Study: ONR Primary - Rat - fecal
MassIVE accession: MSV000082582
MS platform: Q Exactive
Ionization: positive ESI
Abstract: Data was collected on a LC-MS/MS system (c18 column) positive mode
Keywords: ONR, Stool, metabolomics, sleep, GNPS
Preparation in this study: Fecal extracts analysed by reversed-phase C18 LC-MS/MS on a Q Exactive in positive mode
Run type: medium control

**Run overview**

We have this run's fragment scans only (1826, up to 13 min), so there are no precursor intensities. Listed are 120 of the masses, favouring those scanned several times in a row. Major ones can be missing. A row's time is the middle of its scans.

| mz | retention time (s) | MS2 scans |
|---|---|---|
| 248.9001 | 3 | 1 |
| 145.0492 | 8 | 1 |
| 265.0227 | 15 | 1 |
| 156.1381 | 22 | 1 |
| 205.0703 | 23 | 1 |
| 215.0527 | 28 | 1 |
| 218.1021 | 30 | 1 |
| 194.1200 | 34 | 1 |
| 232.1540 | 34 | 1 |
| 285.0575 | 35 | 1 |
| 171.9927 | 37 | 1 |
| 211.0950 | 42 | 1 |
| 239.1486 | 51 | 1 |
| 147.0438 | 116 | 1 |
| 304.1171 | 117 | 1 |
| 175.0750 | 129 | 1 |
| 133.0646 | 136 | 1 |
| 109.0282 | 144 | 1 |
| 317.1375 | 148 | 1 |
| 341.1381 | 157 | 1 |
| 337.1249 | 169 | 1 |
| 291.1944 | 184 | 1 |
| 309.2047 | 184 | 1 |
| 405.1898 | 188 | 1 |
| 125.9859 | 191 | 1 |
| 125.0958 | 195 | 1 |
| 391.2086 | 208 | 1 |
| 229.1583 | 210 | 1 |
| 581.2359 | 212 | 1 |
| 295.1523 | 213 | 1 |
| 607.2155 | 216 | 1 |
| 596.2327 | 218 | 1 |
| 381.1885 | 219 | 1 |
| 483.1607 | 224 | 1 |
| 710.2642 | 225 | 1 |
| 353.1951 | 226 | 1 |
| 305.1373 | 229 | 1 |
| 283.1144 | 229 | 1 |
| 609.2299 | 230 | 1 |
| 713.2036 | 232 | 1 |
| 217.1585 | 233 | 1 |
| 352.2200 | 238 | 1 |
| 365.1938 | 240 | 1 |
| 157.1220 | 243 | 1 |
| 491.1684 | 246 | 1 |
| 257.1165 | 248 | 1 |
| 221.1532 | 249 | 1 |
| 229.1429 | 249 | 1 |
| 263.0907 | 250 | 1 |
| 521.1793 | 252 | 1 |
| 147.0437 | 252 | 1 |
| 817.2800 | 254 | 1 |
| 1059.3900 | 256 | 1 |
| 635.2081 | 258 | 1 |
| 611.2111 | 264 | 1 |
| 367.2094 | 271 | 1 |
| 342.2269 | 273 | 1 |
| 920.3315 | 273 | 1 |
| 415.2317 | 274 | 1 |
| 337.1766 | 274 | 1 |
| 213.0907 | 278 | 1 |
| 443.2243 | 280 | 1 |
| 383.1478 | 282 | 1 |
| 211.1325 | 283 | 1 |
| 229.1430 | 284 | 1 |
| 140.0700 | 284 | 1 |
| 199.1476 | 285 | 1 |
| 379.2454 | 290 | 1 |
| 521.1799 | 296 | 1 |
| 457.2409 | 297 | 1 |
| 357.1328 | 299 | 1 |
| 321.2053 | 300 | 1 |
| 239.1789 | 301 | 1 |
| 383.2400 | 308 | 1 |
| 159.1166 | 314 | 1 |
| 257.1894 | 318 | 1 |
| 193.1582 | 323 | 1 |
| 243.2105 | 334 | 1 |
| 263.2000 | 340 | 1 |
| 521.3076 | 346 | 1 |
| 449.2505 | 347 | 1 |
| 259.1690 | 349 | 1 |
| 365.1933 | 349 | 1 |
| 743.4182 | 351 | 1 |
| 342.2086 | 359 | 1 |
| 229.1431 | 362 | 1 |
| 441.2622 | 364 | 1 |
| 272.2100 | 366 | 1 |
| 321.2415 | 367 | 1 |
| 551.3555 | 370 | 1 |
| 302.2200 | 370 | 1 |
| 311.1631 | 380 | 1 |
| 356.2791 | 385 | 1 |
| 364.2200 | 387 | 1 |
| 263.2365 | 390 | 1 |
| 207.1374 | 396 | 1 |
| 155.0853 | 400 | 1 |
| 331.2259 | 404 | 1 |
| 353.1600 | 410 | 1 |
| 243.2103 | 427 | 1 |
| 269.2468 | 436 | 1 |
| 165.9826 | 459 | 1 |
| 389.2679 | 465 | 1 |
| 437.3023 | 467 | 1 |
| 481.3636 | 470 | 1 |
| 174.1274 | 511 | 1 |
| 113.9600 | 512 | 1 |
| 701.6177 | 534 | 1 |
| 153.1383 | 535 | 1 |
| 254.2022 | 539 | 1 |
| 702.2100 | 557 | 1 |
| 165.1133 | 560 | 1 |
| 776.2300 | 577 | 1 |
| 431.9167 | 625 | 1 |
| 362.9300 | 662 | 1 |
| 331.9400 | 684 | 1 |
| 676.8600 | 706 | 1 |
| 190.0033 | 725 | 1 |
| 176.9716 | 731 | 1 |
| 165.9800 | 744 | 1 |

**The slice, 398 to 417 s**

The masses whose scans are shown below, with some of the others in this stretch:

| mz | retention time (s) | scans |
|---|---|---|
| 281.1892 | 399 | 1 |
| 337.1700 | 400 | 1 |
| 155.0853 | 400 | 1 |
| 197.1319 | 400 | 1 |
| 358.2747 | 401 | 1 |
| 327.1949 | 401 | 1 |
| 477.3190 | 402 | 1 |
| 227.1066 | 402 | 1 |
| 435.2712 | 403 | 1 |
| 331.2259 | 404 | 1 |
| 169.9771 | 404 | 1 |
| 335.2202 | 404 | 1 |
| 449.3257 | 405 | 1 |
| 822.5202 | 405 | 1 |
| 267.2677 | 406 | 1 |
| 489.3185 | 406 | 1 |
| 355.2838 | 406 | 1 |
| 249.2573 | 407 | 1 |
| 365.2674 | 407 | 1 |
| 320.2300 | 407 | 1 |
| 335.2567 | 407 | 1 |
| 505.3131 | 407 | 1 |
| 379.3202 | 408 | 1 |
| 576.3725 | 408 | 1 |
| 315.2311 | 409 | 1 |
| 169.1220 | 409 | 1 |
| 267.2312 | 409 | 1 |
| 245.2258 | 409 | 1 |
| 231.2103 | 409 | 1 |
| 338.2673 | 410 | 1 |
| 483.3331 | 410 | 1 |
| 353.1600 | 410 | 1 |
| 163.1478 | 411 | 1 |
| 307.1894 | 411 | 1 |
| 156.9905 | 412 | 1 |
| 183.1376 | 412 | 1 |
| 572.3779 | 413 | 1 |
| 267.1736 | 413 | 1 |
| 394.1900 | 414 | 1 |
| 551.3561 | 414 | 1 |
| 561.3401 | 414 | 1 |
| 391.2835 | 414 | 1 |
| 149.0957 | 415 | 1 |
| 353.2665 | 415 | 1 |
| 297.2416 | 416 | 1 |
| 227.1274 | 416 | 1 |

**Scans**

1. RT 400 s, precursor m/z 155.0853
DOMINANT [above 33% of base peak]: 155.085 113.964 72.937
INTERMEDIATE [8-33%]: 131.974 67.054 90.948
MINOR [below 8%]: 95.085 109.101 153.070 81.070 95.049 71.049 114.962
Tentative composition C12H11+. Possibly formed in the source. Much of the strong signal is not assigned to this ion.

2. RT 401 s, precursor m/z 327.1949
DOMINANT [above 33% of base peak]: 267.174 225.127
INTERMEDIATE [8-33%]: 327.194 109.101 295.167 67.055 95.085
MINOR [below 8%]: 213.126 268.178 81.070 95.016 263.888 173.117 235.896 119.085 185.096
Ion formula C21H27O3+; adduct and structure open. Estimated probability 1.00.
Peaks: 327.194 = precursor; 267.174 = C19H23O+ (loss of C2H4O2); 225.127 = C16H17O+; 213.126 = C15H17O+; 185.096 = C13H13O+; 173.117 = C9H17O3+; 119.085 = C9H11+; 109.101 = C8H13+; 95.085 = C7H11+; 81.070 = C6H9+; 67.055 = C5H7+
Chance of each structure: COC(=O)C1(C)CCCC2(C)C1=CC(=O)c1cc(C(C)C)ccc12 as [M+H]+: 44%; COC(=O)C1(C)CCCC2(C)c3ccc(C(C)C)cc3C(=O)C(O)C12 as [M+H-H2O]+: 16%; not listed: 40%

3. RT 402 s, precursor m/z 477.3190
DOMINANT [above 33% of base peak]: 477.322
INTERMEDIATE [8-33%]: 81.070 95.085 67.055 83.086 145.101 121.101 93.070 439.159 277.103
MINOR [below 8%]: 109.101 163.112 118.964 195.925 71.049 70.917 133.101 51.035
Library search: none. Ranked ion formulas (unconfirmed): C28H45O6+, score 0.29. By mass alone: 163.112 C11H15O+, 145.101 C11H13+, 133.101 C10H13+, 121.101 C9H13+, 109.101 C8H13+, 95.085 C7H11+, 93.070 C7H9+, 83.086 C6H11+, 81.070 C6H9+, 71.049 C4H7O+, 67.055 C5H7+.

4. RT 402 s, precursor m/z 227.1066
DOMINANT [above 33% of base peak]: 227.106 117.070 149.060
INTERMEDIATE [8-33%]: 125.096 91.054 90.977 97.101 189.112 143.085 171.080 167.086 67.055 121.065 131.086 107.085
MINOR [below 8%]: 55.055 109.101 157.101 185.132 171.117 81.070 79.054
Ion C15H15O2+, likely [M+H]+ of C15H14O2; structure open. Estimated probability 0.72.
Peaks: 227.106 = precursor; 171.117 = C13H15+ (loss of C2O2); 171.080 = C12H11O+ (loss of C3H4O); 167.086 = C13H11+ (loss of C2H4O2); 157.101 = C12H13+ (loss of C3H2O2); 149.060 = C9H9O2+ (loss of C6H6); 143.085 = C11H11+ (loss of C4H4O2); 131.086 = C10H11+ (loss of C5H4O2); 121.065 = C8H9O+; 117.070 = C9H9+; 107.085 = C8H11+; 91.054 = C7H7+; 81.070 = C6H9+; 79.054 = C6H7+; 67.055 = C5H7+; 55.055 = C4H7+
Chance of each structure for C15H14O2 [M+H]+: Pinosylvin methyl ether, COc1cc(O)cc(C=Cc2ccccc2)c1: 47%; 2-methyl-2-phenyl-3H-1-benzofuran-5-ol, CC1(c2ccccc2)Cc2cc(O)ccc2O1: 4%; 4-[(1S)-1-phenylprop-2-enyl]benzene-1,3-diol, C=CC(c1ccccc1)c1ccc(O)cc1O: 4%; not listed: 45%

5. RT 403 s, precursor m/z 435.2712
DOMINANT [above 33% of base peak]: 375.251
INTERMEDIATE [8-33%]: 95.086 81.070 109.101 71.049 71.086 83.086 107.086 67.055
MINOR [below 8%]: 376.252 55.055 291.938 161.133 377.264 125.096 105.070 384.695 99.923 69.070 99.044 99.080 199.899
Ion C23H40NaO6+, likely [M+Na]+ of C23H40O6; structure open. Estimated probability 0.91.
Peaks: 375.251 = C21H36NaO4+ (loss of C2H4O2); 161.133 = C12H17+; 125.096 = C8H13O+; 109.101 = C8H13+; 107.086 = C8H11+; 105.070 = C8H9+; 99.080 = C6H11O+; 99.044 = C5H7O2+; 95.086 = C7H11+; 83.086 = C6H11+; 81.070 = C6H9+; 71.086 = C5H11+; 71.049 = C4H7O+; 69.070 = C5H9+; 67.055 = C5H7+; 55.055 = C4H7+
Chance of each structure for C23H40O6 [M+Na]+: 2,4-diacetyloxyheptadec-16-enyl acetate, C=CCCCCCCCCCCCC(CC(COC(C)=O)OC(C)=O)OC(C)=O: 23%; not listed: 77%

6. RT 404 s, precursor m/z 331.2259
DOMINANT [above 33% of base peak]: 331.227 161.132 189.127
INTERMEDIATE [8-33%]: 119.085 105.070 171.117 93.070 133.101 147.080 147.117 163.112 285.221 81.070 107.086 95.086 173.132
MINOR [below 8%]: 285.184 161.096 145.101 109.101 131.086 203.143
Ion formula C21H31O3+; adduct and structure open. Estimated probability 1.00. Likely class: Prenol lipids.
Peaks: 331.227 = precursor; 285.221 = C20H29O+ (loss of CH2O2); 285.184 = C19H25O2+ (loss of C2H6O); 203.143 = C14H19O+; 189.127 = C13H17O+; 173.132 = C13H17+; 171.117 = C13H15+; 163.112 = C11H15O+; 161.132 = C12H17+; 161.096 = C11H13O+; 147.117 = C11H15+; 147.080 = C10H11O+; 145.101 = C11H13+; 133.101 = C10H13+; 131.086 = C10H11+; 119.085 = C9H11+; 109.101 = C8H13+; 107.086 = C8H11+; 105.070 = C8H9+; 95.086 = C7H11+; 93.070 = C7H9+; 81.070 = C6H9+

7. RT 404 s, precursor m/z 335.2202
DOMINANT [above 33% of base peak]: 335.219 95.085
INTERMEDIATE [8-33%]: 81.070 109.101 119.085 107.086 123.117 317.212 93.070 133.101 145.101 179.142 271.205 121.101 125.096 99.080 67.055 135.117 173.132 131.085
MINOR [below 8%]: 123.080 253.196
Ion C18H32NaO4+, likely [M+Na]+ of C18H32O4; structure open. Estimated probability 0.84.
Peaks: 335.219 = precursor; 179.142 = C12H19O+; 173.132 = C13H17+; 145.101 = C11H13+; 135.117 = C10H15+; 133.101 = C10H13+; 131.085 = C10H11+; 125.096 = C8H13O+; 123.117 = C9H15+; 123.080 = C8H11O+; 121.101 = C9H13+; 119.085 = C9H11+; 109.101 = C8H13+; 107.086 = C8H11+; 99.080 = C6H11O+; 95.085 = C7H11+; 93.070 = C7H9+; 81.070 = C6H9+; 67.055 = C5H7+

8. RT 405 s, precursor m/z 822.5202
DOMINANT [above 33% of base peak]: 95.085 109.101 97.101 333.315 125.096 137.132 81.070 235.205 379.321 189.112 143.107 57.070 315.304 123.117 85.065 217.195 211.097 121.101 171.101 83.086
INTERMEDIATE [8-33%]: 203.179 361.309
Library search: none. No confident formula. By mass alone: 171.101 C9H15O3+, 143.107 C8H15O2+, 137.132 C10H17+, 125.096 C8H13O+, 123.117 C9H15+, 121.101 C9H13+, 109.101 C8H13+, 97.101 C7H13+, 95.085 C7H11+, 85.065 C5H9O+, 83.086 C6H11+, 81.070 C6H9+, 57.070 C4H9+.

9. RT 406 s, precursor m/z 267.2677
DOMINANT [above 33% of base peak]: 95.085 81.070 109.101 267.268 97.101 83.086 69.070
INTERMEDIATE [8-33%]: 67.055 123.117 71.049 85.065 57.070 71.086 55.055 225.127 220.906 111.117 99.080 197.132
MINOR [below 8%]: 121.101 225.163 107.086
Ion formula C18H35O+; adduct and structure open. Estimated probability 1.00. Likely class: Fatty Acyls.
Peaks: 267.268 = precursor; 123.117 = C9H15+; 121.101 = C9H13+; 111.117 = C8H15+; 109.101 = C8H13+; 107.086 = C8H11+; 99.080 = C6H11O+; 97.101 = C7H13+; 95.085 = C7H11+; 85.065 = C5H9O+; 83.086 = C6H11+; 81.070 = C6H9+; 71.086 = C5H11+; 71.049 = C4H7O+; 69.070 = C5H9+; 67.055 = C5H7+; 57.070 = C4H9+; 55.055 = C4H7+

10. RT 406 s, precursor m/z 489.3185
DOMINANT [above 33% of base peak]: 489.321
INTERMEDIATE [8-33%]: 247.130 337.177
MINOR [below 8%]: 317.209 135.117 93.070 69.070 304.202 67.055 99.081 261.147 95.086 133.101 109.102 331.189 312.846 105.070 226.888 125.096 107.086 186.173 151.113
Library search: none. No confident formula. By mass alone: 135.117 C10H15+, 133.101 C10H13+, 125.096 C8H13O+, 109.102 C8H13+, 107.086 C8H11+, 105.070 C8H9+, 99.081 C6H11O+, 95.086 C7H11+, 93.070 C7H9+, 69.070 C5H9+, 67.055 C5H7+.

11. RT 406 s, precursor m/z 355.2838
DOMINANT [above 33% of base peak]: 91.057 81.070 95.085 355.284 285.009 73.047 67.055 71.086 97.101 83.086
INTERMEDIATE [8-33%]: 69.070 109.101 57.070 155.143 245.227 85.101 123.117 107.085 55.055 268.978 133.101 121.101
Ion formula C21H39O4+; adduct and structure open. Estimated probability 1.00. Likely class: Glycerolipids.
Peaks: 355.284 = precursor; 155.143 = C10H19O+; 133.101 = C10H13+; 123.117 = C9H15+; 121.101 = C9H13+; 109.101 = C8H13+; 107.085 = C8H11+; 97.101 = C7H13+; 95.085 = C7H11+; 85.101 = C6H13+; 83.086 = C6H11+; 81.070 = C6H9+; 71.086 = C5H11+; 69.070 = C5H9+; 67.055 = C5H7+; 57.070 = C4H9+; 55.055 = C4H7+

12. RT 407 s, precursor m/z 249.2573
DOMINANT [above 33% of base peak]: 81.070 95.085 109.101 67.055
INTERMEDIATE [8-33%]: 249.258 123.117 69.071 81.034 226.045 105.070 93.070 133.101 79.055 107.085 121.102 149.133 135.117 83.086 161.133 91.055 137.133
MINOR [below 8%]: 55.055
Ion formula C18H33+; adduct and structure open. Estimated probability 1.00.
Peaks: 249.258 = precursor; 149.133 = C11H17+; 137.133 = C10H17+; 135.117 = C10H15+; 123.117 = C9H15+; 121.102 = C9H13+; 109.101 = C8H13+; 107.085 = C8H11+; 95.085 = C7H11+; 93.070 = C7H9+; 83.086 = C6H11+; 81.070 = C6H9+; 79.055 = C6H7+; 69.071 = C5H9+; 67.055 = C5H7+; 55.055 = C4H7+

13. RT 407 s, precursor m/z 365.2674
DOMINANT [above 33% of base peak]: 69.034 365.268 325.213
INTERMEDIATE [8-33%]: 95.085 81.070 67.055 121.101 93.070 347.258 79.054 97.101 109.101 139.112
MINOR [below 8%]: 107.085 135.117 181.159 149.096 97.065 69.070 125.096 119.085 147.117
Ion C22H37O4+, likely [M+H]+ of C22H36O4; structure open. Estimated probability 0.70.
Peaks: 365.268 = precursor; 347.258 = C22H35O3+ (loss of H2O); 181.159 = C12H21O+; 149.096 = C10H13O+; 147.117 = C11H15+; 139.112 = C9H15O+; 135.117 = C10H15+; 125.096 = C8H13O+; 121.101 = C9H13+; 119.085 = C9H11+; 109.101 = C8H13+; 107.085 = C8H11+; 97.101 = C7H13+; 97.065 = C6H9O+; 95.085 = C7H11+; 93.070 = C7H9+; 81.070 = C6H9+; 79.054 = C6H7+; 69.070 = C5H9+; 69.034 = C4H5O+; 67.055 = C5H7+

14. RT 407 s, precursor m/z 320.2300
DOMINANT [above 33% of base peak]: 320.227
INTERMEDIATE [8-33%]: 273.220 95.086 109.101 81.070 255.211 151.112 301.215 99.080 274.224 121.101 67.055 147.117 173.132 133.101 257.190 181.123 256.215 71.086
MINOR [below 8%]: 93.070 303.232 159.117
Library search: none. No confident formula. Mass differences fit CH2O2 to 274.224. By mass alone: 151.112 C10H15O+, 121.101 C9H13+, 109.101 C8H13+, 99.080 C6H11O+, 95.086 C7H11+, 93.070 C7H9+, 81.070 C6H9+, 71.086 C5H11+, 67.055 C5H7+.

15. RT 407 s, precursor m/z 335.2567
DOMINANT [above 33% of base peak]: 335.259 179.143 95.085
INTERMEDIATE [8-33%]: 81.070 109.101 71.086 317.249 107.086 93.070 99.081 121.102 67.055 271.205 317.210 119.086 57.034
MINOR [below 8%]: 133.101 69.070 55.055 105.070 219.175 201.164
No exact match. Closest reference: FA 18:2;O ([M+H-H2O]+ 279.2319), shifted by +56.0262 (+C3H4O). That gives C21H35O3+. Treat the relationship as a lead only.
Peaks: 335.259 = precursor; 219.175 = C15H23O+; 179.143 = C12H19O+; 133.101 = C10H13+; 121.102 = C9H13+; 119.086 = C9H11+; 109.101 = C8H13+; 107.086 = C8H11+; 105.070 = C8H9+; 99.081 = C6H11O+; 95.085 = C7H11+; 93.070 = C7H9+; 81.070 = C6H9+; 71.086 = C5H11+; 69.070 = C5H9+; 67.055 = C5H7+; 55.055 = C4H7+

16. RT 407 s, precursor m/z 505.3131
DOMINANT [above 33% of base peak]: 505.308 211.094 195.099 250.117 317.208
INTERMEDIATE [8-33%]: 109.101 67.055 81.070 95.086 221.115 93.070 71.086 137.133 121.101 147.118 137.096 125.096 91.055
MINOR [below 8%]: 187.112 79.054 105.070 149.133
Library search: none. No confident formula. By mass alone: 149.133 C11H17+, 137.133 C10H17+, 137.096 C9H13O+, 125.096 C8H13O+, 121.101 C9H13+, 109.101 C8H13+, 105.070 C8H9+, 95.086 C7H11+, 93.070 C7H9+, 91.055 C7H7+, 81.070 C6H9+, 79.054 C6H7+, 71.086 C5H11+.

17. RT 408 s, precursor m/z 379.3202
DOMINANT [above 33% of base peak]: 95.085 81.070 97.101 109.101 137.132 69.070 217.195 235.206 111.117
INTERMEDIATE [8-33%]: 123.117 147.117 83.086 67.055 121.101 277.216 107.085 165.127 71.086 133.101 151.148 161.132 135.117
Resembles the [M+H-H2O]+ spectrum of MG 16:1 (m/z 311.2581); the precursor differs by +C5H8. Ion formula C24H43O3+. Treat the relationship as a lead only.
Peaks: 235.206 = C16H27O+; 217.195 = C16H25+; 165.127 = C11H17O+; 161.132 = C12H17+; 151.148 = C11H19+; 147.117 = C11H15+; 137.132 = C10H17+; 135.117 = C10H15+; 123.117 = C9H15+; 121.101 = C9H13+; 111.117 = C8H15+; 109.101 = C8H13+; 107.085 = C8H11+; 97.101 = C7H13+; 95.085 = C7H11+; 83.086 = C6H11+; 81.070 = C6H9+; 71.086 = C5H11+; 69.070 = C5H9+; 67.055 = C5H7+

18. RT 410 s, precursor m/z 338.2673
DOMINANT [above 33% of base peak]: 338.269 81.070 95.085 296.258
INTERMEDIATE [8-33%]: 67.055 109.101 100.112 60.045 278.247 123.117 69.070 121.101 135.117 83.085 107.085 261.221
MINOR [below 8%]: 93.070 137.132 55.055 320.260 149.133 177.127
Ion formula C20H36NO3+; adduct and structure open. Estimated probability 1.00.
Peaks: 338.269 = precursor; 296.258 = C18H34NO2+ (loss of C2H2O); 278.247 = C18H32NO+ (loss of C2H4O2); 261.221 = C18H29O+ (loss of C2H7NO2); 177.127 = C12H17O+; 149.133 = C11H17+; 137.132 = C10H17+; 135.117 = C10H15+; 123.117 = C9H15+; 121.101 = C9H13+; 109.101 = C8H13+; 107.085 = C8H11+; 100.112 = C6H14N+; 95.085 = C7H11+; 93.070 = C7H9+; 83.085 = C6H11+; 81.070 = C6H9+; 69.070 = C5H9+; 67.055 = C5H7+; 60.045 = C2H6NO+; 55.055 = C4H7+

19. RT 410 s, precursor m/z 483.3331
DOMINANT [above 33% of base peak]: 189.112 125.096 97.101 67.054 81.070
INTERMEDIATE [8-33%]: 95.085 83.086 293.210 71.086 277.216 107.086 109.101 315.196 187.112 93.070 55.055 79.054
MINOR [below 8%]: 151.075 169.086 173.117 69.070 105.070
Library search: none. No confident formula. By mass alone: 173.117 C9H17O3+, 169.086 C9H13O3+, 151.075 C9H11O2+, 125.096 C8H13O+, 109.101 C8H13+, 107.086 C8H11+, 105.070 C8H9+, 97.101 C7H13+, 95.085 C7H11+, 93.070 C7H9+, 83.086 C6H11+, 81.070 C6H9+, 79.054 C6H7+, 71.086 C5H11+, 69.070 C5H9+, 67.054 C5H7+, 55.055 C4H7+.

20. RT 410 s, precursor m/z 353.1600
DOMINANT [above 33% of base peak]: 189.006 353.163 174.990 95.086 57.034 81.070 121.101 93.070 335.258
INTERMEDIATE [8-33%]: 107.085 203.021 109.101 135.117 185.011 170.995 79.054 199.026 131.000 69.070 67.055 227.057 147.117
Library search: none. No confident formula. By mass alone: 147.117 C11H15+, 135.117 C10H15+, 121.101 C9H13+, 109.101 C8H13+, 107.085 C8H11+, 95.086 C7H11+, 93.070 C7H9+, 81.070 C6H9+, 79.054 C6H7+, 69.070 C5H9+, 67.055 C5H7+, 57.034 C3H5O+.

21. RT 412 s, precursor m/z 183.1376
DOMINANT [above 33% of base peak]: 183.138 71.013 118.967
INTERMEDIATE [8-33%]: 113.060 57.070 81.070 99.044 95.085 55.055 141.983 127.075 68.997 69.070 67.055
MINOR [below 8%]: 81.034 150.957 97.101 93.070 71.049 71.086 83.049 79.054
Ion C11H19O2+, likely [M+H]+ of C11H18O2; structure open. Estimated probability 0.94.
Peaks: 183.138 = precursor; 127.075 = C7H11O2+ (loss of C4H8); 113.060 = C6H9O2+ (loss of C5H10); 99.044 = C5H7O2+ (loss of C6H12); 97.101 = C7H13+ (loss of C4H6O2); 95.085 = C7H11+ (loss of C4H8O2); 93.070 = C7H9+ (loss of C4H10O2); 83.049 = C5H7O+; 81.070 = C6H9+; 81.034 = C5H5O+; 79.054 = C6H7+; 71.086 = C5H11+; 71.049 = C4H7O+; 71.013 = C3H3O2+; 69.070 = C5H9+; 68.997 = C3HO2+; 67.055 = C5H7+; 57.070 = C4H9+; 55.055 = C4H7+
Chance of each structure for C11H18O2 [M+H]+: 2-hexyl-2,3-dihydropyran-4-one, CCCCCCC1CC(=O)C=CO1: 18%; 4-hexyl-3-hydroxycyclopent-2-en-1-one, CCCCCCC1CC(=O)C=C1O: 4%; 3-methyl-2-pentyl-2,3-dihydropyran-4-one, CCCCCC1OC=CC(=O)C1C: 4%; 2-methyl-2-pentyl-3H-pyran-4-one, CCCCCC1(C)CC(=O)C=CO1: 4%; not listed: 70%

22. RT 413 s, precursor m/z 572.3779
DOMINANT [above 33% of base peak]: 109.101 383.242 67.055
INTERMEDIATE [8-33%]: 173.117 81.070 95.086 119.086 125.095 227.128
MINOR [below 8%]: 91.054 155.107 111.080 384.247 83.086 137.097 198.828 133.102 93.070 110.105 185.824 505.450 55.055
Tentative composition C30H54NO9+.
Peaks: 383.242 = C21H35O6+; 227.128 = C12H19O4+; 173.117 = C9H17O3+; 155.107 = C9H15O2+; 137.097 = C9H13O+; 133.102 = C10H13+; 125.095 = C8H13O+; 119.086 = C9H11+; 111.080 = C7H11O+; 109.101 = C8H13+; 95.086 = C7H11+; 93.070 = C7H9+; 91.054 = C7H7+; 83.086 = C6H11+; 81.070 = C6H9+; 67.055 = C5H7+; 55.055 = C4H7+

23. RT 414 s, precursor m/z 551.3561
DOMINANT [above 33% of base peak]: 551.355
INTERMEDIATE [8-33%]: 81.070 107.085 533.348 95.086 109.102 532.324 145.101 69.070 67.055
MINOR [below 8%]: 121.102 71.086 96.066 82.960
Tentative composition C31H51O8+. Estimated probability 0.85.
Peaks: 551.355 = precursor; 533.348 = C31H49O7+ (loss of H2O); 145.101 = C11H13+; 121.102 = C9H13+; 109.102 = C8H13+; 107.085 = C8H11+; 95.086 = C7H11+; 81.070 = C6H9+; 71.086 = C5H11+; 69.070 = C5H9+; 67.055 = C5H7+

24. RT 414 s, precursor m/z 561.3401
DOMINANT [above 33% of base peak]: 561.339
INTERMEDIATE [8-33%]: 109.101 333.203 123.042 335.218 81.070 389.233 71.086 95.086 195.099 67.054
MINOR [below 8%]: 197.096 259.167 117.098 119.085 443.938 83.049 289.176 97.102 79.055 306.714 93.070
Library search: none. No confident formula. By mass alone: 119.085 C9H11+, 109.101 C8H13+, 95.086 C7H11+, 93.070 C7H9+, 83.049 C5H7O+, 81.070 C6H9+, 79.055 C6H7+, 71.086 C5H11+, 67.054 C5H7+.

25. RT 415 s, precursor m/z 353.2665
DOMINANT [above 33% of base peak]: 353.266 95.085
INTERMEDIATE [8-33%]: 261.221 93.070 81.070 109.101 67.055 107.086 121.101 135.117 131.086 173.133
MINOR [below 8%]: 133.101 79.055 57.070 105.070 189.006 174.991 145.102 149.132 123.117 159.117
Lipid MG 18:3 (C21H36O4, [M+H]+), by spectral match. Double-bond position and branching are not determined. Compound class: monoacylglycerol.
Peaks: 353.266 = precursor; 261.221 = C18H29O+ (loss of C3H8O3); 173.133 = C13H17+; 159.117 = C12H15+; 149.132 = C11H17+; 145.102 = C11H13+; 135.117 = C10H15+; 133.101 = C10H13+; 131.086 = C10H11+; 123.117 = C9H15+; 121.101 = C9H13+; 109.101 = C8H13+; 107.086 = C8H11+; 105.070 = C8H9+; 95.085 = C7H11+; 93.070 = C7H9+; 81.070 = C6H9+; 79.055 = C6H7+; 67.055 = C5H7+; 57.070 = C4H9+

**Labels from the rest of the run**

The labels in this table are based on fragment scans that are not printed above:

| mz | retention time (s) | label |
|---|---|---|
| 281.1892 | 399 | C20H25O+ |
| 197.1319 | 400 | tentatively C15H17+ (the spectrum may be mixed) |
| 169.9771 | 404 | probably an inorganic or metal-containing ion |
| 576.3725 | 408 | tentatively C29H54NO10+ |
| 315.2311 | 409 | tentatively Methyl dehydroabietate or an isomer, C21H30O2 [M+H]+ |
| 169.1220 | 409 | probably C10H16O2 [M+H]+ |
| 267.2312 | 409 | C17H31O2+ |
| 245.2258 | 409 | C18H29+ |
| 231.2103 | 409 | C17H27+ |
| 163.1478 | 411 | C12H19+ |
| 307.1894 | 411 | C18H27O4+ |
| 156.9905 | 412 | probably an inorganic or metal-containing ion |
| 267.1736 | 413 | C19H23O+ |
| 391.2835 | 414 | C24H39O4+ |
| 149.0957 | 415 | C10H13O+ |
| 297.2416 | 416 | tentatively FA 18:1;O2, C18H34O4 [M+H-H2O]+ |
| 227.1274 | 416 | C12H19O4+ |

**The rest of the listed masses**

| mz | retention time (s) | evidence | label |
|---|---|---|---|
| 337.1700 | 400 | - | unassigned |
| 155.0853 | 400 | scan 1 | tentatively C12H11+ (the spectrum may be mixed) |
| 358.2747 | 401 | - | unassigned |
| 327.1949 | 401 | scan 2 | C21H27O3+ |
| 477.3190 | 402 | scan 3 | unassigned |
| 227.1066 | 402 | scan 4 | probably C15H14O2 [M+H]+ |
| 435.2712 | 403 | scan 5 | probably C23H40O6 [M+Na]+ |
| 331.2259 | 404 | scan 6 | C21H31O3+ |
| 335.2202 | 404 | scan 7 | probably C18H32O4 [M+Na]+ |
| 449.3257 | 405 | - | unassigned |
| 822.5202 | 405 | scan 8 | unassigned |
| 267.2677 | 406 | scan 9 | C18H35O+ |
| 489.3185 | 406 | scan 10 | unassigned |
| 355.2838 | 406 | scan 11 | C21H39O4+ |
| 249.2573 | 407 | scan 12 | C18H33+ |
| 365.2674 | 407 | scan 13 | probably C22H36O4 [M+H]+ |
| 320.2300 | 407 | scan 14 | unassigned |
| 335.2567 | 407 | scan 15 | C21H35O3+ |
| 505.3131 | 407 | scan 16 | unassigned |
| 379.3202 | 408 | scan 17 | C24H43O3+ |
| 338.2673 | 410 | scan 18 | C20H36NO3+ |
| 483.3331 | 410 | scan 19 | unassigned |
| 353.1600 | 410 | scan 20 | unassigned |
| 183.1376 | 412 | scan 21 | probably C11H18O2 [M+H]+ |
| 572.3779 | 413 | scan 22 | tentatively C30H54NO9+ |
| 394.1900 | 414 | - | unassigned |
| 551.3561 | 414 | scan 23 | tentatively C31H51O8+ |
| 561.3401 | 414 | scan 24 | unassigned |
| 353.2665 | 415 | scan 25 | putatively MG 18:3, C21H36O4 [M+H]+ |